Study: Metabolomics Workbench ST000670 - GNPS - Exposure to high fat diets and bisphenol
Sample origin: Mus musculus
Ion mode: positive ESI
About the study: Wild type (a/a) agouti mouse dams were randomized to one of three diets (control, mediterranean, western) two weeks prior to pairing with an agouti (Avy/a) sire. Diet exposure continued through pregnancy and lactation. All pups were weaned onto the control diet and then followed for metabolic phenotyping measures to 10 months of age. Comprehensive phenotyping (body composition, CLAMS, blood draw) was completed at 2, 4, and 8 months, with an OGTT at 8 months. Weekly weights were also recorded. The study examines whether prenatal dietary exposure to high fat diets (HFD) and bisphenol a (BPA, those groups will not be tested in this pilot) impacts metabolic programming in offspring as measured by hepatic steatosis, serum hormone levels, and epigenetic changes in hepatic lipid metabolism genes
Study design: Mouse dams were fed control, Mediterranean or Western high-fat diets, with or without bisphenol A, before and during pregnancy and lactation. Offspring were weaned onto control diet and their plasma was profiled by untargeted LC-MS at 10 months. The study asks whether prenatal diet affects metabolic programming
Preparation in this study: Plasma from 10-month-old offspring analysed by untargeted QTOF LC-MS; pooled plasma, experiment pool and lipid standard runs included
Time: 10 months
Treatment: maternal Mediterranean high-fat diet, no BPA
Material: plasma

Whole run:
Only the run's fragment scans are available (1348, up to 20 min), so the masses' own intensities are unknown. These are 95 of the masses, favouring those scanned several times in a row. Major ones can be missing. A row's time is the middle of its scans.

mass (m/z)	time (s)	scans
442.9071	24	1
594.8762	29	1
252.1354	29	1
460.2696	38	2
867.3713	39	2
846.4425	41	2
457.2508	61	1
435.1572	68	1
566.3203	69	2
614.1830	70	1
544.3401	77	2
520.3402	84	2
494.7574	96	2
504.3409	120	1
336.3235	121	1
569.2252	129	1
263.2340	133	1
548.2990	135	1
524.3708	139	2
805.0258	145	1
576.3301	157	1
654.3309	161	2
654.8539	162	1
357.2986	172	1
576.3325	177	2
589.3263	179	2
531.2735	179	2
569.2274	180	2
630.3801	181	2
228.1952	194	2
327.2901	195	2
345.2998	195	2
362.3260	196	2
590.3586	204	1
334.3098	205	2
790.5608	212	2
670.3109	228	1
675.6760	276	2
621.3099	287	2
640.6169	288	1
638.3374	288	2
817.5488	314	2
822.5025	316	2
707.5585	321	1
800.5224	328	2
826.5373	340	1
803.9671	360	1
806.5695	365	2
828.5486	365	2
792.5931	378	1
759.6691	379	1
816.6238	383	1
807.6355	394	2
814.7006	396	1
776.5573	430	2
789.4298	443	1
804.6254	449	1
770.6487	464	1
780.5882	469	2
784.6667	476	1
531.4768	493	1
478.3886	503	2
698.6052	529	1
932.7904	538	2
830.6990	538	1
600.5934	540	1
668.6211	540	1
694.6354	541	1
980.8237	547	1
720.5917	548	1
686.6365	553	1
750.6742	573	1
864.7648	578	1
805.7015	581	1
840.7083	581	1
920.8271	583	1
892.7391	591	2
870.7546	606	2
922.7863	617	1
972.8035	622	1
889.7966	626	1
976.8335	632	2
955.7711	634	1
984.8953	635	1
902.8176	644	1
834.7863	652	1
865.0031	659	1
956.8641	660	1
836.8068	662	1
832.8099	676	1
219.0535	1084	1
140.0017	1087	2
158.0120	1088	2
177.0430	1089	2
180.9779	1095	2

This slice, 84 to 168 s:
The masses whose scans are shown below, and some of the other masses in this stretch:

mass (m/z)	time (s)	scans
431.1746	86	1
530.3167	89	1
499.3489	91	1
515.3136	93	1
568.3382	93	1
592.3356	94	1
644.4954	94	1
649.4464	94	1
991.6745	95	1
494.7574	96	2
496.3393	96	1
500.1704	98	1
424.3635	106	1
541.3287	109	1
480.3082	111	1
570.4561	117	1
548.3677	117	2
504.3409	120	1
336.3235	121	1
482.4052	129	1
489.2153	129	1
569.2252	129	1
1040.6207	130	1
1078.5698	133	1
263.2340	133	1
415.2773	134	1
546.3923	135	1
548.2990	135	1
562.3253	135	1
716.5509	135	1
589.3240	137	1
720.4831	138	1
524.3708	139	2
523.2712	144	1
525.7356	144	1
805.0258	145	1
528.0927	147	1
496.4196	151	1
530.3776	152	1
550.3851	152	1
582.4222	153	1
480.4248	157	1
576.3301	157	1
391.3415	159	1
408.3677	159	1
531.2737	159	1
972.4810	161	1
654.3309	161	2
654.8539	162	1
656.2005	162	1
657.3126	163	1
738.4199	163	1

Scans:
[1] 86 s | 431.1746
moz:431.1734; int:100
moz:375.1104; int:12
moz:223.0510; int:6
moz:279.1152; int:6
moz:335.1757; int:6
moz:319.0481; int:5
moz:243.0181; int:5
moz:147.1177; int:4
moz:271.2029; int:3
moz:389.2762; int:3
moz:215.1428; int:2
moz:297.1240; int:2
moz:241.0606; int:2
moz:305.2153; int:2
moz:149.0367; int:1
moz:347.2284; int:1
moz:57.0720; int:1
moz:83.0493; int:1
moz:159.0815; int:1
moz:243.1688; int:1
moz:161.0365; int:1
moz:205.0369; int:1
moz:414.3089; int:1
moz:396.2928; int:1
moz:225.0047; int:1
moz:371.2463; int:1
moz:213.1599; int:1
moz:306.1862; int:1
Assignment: Precursor loses C4H8 to 375.1104. Low-mass fragments fit 147.1177 C11H15+.

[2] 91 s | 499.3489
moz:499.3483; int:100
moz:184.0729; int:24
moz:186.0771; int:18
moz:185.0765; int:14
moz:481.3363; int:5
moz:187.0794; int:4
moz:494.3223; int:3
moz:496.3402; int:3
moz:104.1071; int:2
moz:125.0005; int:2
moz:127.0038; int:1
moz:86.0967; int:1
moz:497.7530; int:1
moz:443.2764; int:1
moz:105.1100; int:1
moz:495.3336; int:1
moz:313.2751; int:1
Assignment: Precursor loses H2O to 481.3363. Low-mass fragments fit 104.1071 C5H14NO+.

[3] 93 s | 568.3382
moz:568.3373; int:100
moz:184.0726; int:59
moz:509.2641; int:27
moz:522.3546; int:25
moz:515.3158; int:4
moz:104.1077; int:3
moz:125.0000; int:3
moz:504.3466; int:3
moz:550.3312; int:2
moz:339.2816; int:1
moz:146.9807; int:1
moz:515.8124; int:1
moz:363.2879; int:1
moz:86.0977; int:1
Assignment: Likely the lipid LPC 22:6 (C30H50NO7P, [M+H]+). Estimated probability 0.76.
Assigned peaks: m/z 104.1077 C5H14NO+ | m/z 125.0000 C2H6O4P+ | m/z 184.0726 C5H15NO4P+ | m/z 509.2641 C27H42O7P+ loss of C3H9N | m/z 568.3373 precursor

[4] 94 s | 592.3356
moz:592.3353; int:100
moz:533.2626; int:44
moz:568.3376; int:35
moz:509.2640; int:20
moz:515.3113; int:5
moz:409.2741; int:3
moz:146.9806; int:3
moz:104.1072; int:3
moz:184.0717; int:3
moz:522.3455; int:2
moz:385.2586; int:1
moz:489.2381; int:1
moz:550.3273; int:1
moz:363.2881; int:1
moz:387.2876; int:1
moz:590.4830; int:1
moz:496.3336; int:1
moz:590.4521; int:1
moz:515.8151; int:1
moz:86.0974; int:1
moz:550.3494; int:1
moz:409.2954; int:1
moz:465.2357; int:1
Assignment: Ion C30H52NNaO7P+, likely [M+Na]+ of C30H52NO7P; structure open. Estimated probability 0.72. Likely class: Glycerophospholipids. This scan alone may not settle the call.
Assigned peaks: m/z 104.1072 C5H14NO+ | m/z 533.2626 C27H43NaO7P+ loss of C3H9N | m/z 592.3353 precursor

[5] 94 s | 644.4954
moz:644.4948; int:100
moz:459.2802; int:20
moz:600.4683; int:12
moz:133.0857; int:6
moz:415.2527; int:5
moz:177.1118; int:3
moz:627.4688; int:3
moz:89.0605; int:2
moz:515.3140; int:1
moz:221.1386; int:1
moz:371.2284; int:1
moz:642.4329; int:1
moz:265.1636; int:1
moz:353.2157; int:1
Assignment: Ion C32H70NO11+, likely [M+NH4]+ of C32H66O11; structure open. Estimated probability 0.80.
Possible structures for C32H66O11 [M+NH4]+ (probability): CCCCCCCCCCCCOCCOCCOCCOCCOCCOCCOCCOCCOCCOCCO: 49% | not listed: 51%
Assigned peaks: m/z 89.0605 C4H9O2+ | m/z 133.0857 C6H13O3+ | m/z 177.1118 C8H17O4+ | m/z 221.1386 C10H21O5+ | m/z 371.2284 C16H35O9+ | m/z 415.2527 C18H39O10+ | m/z 459.2802 C20H43O11+ | m/z 627.4688 C32H67O11+ loss of NH3 | m/z 644.4948 precursor

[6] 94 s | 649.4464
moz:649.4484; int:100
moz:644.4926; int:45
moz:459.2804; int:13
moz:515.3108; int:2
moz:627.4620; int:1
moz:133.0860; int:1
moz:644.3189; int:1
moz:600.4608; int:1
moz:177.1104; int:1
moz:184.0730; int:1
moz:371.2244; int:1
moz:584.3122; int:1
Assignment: Comes out with scan 5, and the two masses fit one molecule, C32H66O11, as [M+NH4]+ there and [M+Na]+ here. That would make the ion C32H66NaO11+.

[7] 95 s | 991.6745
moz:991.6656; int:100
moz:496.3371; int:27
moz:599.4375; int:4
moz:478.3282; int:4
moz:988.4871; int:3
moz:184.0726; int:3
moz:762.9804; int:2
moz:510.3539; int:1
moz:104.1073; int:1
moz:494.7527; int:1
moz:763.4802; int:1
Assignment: Best ion formula, uncertain: C48H101N2O14P2+. Estimated probability 0.82. Likely class: Glycerophospholipids.
Assigned peaks: m/z 184.0726 C5H15NO4P+ | m/z 478.3282 C24H49NO6P+ | m/z 510.3539 C25H53NO7P+ | m/z 991.6656 precursor

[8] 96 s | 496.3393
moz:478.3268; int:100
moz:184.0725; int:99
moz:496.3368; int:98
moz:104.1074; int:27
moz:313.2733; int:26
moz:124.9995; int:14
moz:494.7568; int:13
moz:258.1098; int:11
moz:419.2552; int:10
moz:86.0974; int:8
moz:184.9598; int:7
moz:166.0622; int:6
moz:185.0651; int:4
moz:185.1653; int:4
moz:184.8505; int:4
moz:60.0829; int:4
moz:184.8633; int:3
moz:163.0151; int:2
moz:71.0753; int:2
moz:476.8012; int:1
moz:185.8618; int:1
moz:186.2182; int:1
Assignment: [M+H]+ of LPC 16:0, C24H50NO7P (rule-based lipid annotation). Branching and the place of the chain on the backbone are not determined.
Assigned peaks: m/z 86.0974 C5H12N+ | m/z 104.1074 C5H14NO+ | m/z 124.9995 C2H6O4P+ | m/z 166.0622 C5H13NO3P+ | m/z 184.0725 C5H15NO4P+ | m/z 258.1098 C8H21NO6P+ | m/z 313.2733 C19H37O3+ | m/z 419.2552 C21H40O6P+ | m/z 478.3268 C24H49NO6P+ loss of H2O | m/z 496.3368 precursor

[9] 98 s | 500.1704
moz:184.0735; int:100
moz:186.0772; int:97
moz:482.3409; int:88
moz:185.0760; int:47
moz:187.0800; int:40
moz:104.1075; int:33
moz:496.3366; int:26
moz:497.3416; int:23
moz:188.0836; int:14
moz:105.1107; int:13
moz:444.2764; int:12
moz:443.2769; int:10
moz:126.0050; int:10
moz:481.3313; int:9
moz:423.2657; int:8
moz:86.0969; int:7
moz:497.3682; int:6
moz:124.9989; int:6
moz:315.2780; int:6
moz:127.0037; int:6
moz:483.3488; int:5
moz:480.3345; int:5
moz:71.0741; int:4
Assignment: Low-mass fragments fit 127.0037 C5H3O4+, 104.1075 C5H14NO+, 86.0969 C5H12N+.

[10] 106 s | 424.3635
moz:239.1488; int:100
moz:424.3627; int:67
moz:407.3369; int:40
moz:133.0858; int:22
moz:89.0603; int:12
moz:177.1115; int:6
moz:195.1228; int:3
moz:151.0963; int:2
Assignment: [M+NH4]+ of C22H46O6; probably Laureth-5, CCCCCCCCCCCCOCCOCCOCCOCCOCCO or a near isomer. Estimated probability 0.78.
Assigned peaks: m/z 239.1488 C10H23O6+ | m/z 407.3369 C22H47O6+ loss of NH3 | m/z 424.3627 precursor

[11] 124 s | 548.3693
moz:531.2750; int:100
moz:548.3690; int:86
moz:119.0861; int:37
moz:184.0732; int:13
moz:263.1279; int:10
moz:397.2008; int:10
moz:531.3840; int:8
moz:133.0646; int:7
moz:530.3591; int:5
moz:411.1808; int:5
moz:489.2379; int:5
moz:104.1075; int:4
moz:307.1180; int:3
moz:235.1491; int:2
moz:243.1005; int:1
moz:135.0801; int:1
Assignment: Composition C28H55NO7P+; not identified further.

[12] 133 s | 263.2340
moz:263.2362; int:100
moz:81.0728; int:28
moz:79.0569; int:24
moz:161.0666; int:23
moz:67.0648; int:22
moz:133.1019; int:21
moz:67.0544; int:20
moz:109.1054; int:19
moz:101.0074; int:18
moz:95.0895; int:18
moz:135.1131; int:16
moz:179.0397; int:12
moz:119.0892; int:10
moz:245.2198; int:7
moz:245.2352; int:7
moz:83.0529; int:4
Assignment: Unknown.

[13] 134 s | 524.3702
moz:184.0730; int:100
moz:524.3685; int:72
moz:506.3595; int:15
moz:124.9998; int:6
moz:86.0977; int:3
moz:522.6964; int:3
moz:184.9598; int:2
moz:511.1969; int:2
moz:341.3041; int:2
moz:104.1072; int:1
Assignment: C26H54NO7P, seen as [M+H]+: LPC 18:0.
Assigned peaks: m/z 104.1072 C5H14NO+ | m/z 184.0730 C5H15NO4P+ | m/z 506.3595 C26H53NO6P+ loss of H2O | m/z 524.3685 precursor

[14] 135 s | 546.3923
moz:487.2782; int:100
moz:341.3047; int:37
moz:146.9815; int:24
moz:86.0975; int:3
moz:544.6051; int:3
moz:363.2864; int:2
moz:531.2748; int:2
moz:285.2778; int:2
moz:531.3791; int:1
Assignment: Best ion formula, uncertain: C27H58NNaO6P+.

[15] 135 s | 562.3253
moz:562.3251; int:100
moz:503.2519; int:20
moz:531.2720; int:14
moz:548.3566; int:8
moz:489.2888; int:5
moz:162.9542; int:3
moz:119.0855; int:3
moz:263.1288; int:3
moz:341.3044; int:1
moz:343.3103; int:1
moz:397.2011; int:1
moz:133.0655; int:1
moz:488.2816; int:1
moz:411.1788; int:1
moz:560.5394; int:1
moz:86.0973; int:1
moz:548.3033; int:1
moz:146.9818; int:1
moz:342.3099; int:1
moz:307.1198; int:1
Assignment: Comes out with scan 13, and together they fit one molecule, C26H54NO7P, as [M+H]+ there and [M+K]+ here. So this ion is probably C26H54KNO7P+.

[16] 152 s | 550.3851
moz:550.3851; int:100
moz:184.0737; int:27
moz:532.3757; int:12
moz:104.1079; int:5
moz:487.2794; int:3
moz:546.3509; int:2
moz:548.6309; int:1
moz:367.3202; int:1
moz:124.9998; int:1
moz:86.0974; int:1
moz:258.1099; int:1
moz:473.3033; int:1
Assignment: Lipid: LPC 20:1 (C28H56NO7P, [M+H]+).
Assigned peaks: m/z 104.1079 C5H14NO+ | m/z 184.0737 C5H15NO4P+ | m/z 367.3202 C23H43O3+ | m/z 532.3757 C28H55NO6P+ loss of H2O | m/z 550.3851 precursor

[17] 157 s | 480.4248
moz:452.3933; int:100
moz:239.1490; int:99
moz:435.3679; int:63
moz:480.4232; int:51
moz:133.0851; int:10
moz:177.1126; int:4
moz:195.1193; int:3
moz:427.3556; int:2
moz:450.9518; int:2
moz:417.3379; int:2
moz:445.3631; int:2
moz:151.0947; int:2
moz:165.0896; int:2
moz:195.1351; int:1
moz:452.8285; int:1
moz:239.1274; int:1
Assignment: Precursor loses C2H4 to 452.3933, C2H7N to 435.3679.

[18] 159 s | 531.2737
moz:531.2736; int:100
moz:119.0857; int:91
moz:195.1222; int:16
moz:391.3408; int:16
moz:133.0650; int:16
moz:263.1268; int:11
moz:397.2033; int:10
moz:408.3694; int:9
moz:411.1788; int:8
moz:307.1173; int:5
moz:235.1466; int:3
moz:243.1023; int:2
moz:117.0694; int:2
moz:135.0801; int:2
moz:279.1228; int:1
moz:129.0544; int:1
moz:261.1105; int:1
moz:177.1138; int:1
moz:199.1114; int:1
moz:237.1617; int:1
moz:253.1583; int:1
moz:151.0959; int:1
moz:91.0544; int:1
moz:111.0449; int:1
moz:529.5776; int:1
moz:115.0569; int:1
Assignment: Best ion formula, uncertain: C33H39O6+. This ion alone may not settle the call. Estimated probability 0.63.
Assigned peaks: m/z 119.0857 C9H11+ | m/z 133.0650 C9H9O+ | m/z 195.1222 C8H19O5+ | m/z 263.1268 C15H19O4+ | m/z 307.1173 C16H19O6+ | m/z 397.2033 C24H29O5+ | m/z 411.1788 C24H27O6+ | m/z 531.2736 precursor

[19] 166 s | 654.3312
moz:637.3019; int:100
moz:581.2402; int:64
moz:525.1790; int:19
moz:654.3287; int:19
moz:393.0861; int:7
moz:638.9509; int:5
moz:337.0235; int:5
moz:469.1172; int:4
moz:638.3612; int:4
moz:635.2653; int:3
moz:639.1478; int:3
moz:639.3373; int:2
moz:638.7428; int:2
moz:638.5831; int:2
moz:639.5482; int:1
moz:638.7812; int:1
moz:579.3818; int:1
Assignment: Tentatively CC(C)(C)c1ccc(OP2(=O)OCC3(CO2)COP(=O)(Oc2ccc(C(C)(C)C)cc2C(C)(C)C)OC3)c(C(C)(C)C)c1 (C33H50O8P2, [M+NH4]+). Estimated probability 0.63.
Possible structures for C33H50O8P2 [M+NH4]+ (probability): CC(C)(C)c1ccc(OP2(=O)OCC3(CO2)COP(=O)(Oc2ccc(C(C)(C)C)cc2C(C)(C)C)OC3)c(C(C)(C)C)c1: 63% | not listed: 37%
Assigned peaks: m/z 337.0235 C11H15O8P2+ | m/z 393.0861 C15H23O8P2+ | m/z 469.1172 C21H27O8P2+ | m/z 525.1790 C25H35O8P2+ | m/z 581.2402 C29H43O8P2+ loss of C4H11N | m/z 637.3019 C33H51O8P2+ loss of NH3 | m/z 654.3287 precursor

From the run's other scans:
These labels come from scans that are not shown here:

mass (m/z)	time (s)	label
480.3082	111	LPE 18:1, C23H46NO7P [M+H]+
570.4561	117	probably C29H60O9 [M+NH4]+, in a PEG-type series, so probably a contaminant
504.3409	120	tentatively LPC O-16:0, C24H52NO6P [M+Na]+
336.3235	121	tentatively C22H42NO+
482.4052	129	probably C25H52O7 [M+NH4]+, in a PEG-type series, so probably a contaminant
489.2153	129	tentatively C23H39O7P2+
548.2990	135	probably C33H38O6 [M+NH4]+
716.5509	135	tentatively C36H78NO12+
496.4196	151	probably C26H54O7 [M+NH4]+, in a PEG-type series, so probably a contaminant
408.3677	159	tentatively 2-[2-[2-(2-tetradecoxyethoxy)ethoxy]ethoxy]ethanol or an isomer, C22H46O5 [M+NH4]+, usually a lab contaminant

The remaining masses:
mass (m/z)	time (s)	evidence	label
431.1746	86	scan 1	unassigned
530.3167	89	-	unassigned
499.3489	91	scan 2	unassigned
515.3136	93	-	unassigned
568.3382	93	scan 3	likely LPC 22:6, C30H50NO7P [M+H]+
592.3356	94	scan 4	probably C30H52NO7P [M+Na]+
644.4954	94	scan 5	probably C32H66O11 [M+NH4]+
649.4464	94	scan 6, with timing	probably [M+Na]+ of the molecule that gives 644.4954 (C32H66O11)
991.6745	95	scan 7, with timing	probably [2M+H]+ of the molecule that gives 496.3393 (LPC 16:0)
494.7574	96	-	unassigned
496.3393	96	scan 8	LPC 16:0, C24H50NO7P [M+H]+
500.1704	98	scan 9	unassigned
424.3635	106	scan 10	likely Laureth-5 or an isomer, C22H46O6 [M+NH4]+, usually a lab contaminant
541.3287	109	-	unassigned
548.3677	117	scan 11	probably C28H55NO7P+
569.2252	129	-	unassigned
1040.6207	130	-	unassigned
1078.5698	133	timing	probably [2M+NH4]+ of the molecule that gives 548.2990 (C33H38O6)
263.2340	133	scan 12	unassigned
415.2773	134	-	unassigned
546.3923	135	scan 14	tentatively C27H58NNaO6P+
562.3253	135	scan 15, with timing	probably [M+K]+ of the molecule that gives 524.3708 (putatively LPC 18:0)
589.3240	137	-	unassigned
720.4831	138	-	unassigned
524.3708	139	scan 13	putatively LPC 18:0, C26H54NO7P [M+H]+
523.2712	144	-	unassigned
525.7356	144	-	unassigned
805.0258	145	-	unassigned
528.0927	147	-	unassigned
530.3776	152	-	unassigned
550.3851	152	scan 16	LPC 20:1, C28H56NO7P [M+H]+
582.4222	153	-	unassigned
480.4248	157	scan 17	unassigned
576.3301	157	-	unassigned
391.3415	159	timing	probably [M+H]+ of the molecule that gives 408.3677 (C22H46O5), usually a lab contaminant
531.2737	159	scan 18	tentatively C33H39O6+
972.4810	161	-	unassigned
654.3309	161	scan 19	tentatively CC(C)(C)c1ccc(OP2(=O)OCC3(CO2)COP(=O)(Oc2ccc(C(C)(C)C)cc2C(C)(C)C)OC3)c(C(C)(C)C)c1, C33H50O8P2 [M+NH4]+, usually a lab contaminant
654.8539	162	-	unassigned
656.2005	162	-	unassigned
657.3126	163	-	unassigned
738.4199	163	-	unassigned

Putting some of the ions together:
- At 94 s, 2 masses probably come from one molecule, C32H66O11: 644.4954 [M+NH4]+ and 649.4464 [M+Na]+.
- At 96 s, 2 masses probably come from one molecule, LPC 16:0 (C24H50NO7P): 496.3393 [M+H]+ and 991.6745 [2M+H]+.
- At 135 s, 2 masses probably come from one molecule, C33H38O6: 548.2990 [M+NH4]+ and 1078.5698 [2M+NH4]+.
- At 139 s, 2 masses probably come from one molecule, putatively LPC 18:0 (C26H54NO7P): 524.3708 [M+H]+ and 562.3253 [M+K]+.
- At 159 s, 2 masses probably come from one molecule, tentatively 2-[2-[2-(2-tetradecoxyethoxy)ethoxy]ethoxy]ethanol or an isomer (C22H46O5), usually a lab contaminant: 408.3677 [M+NH4]+ and 391.3415 [M+H]+.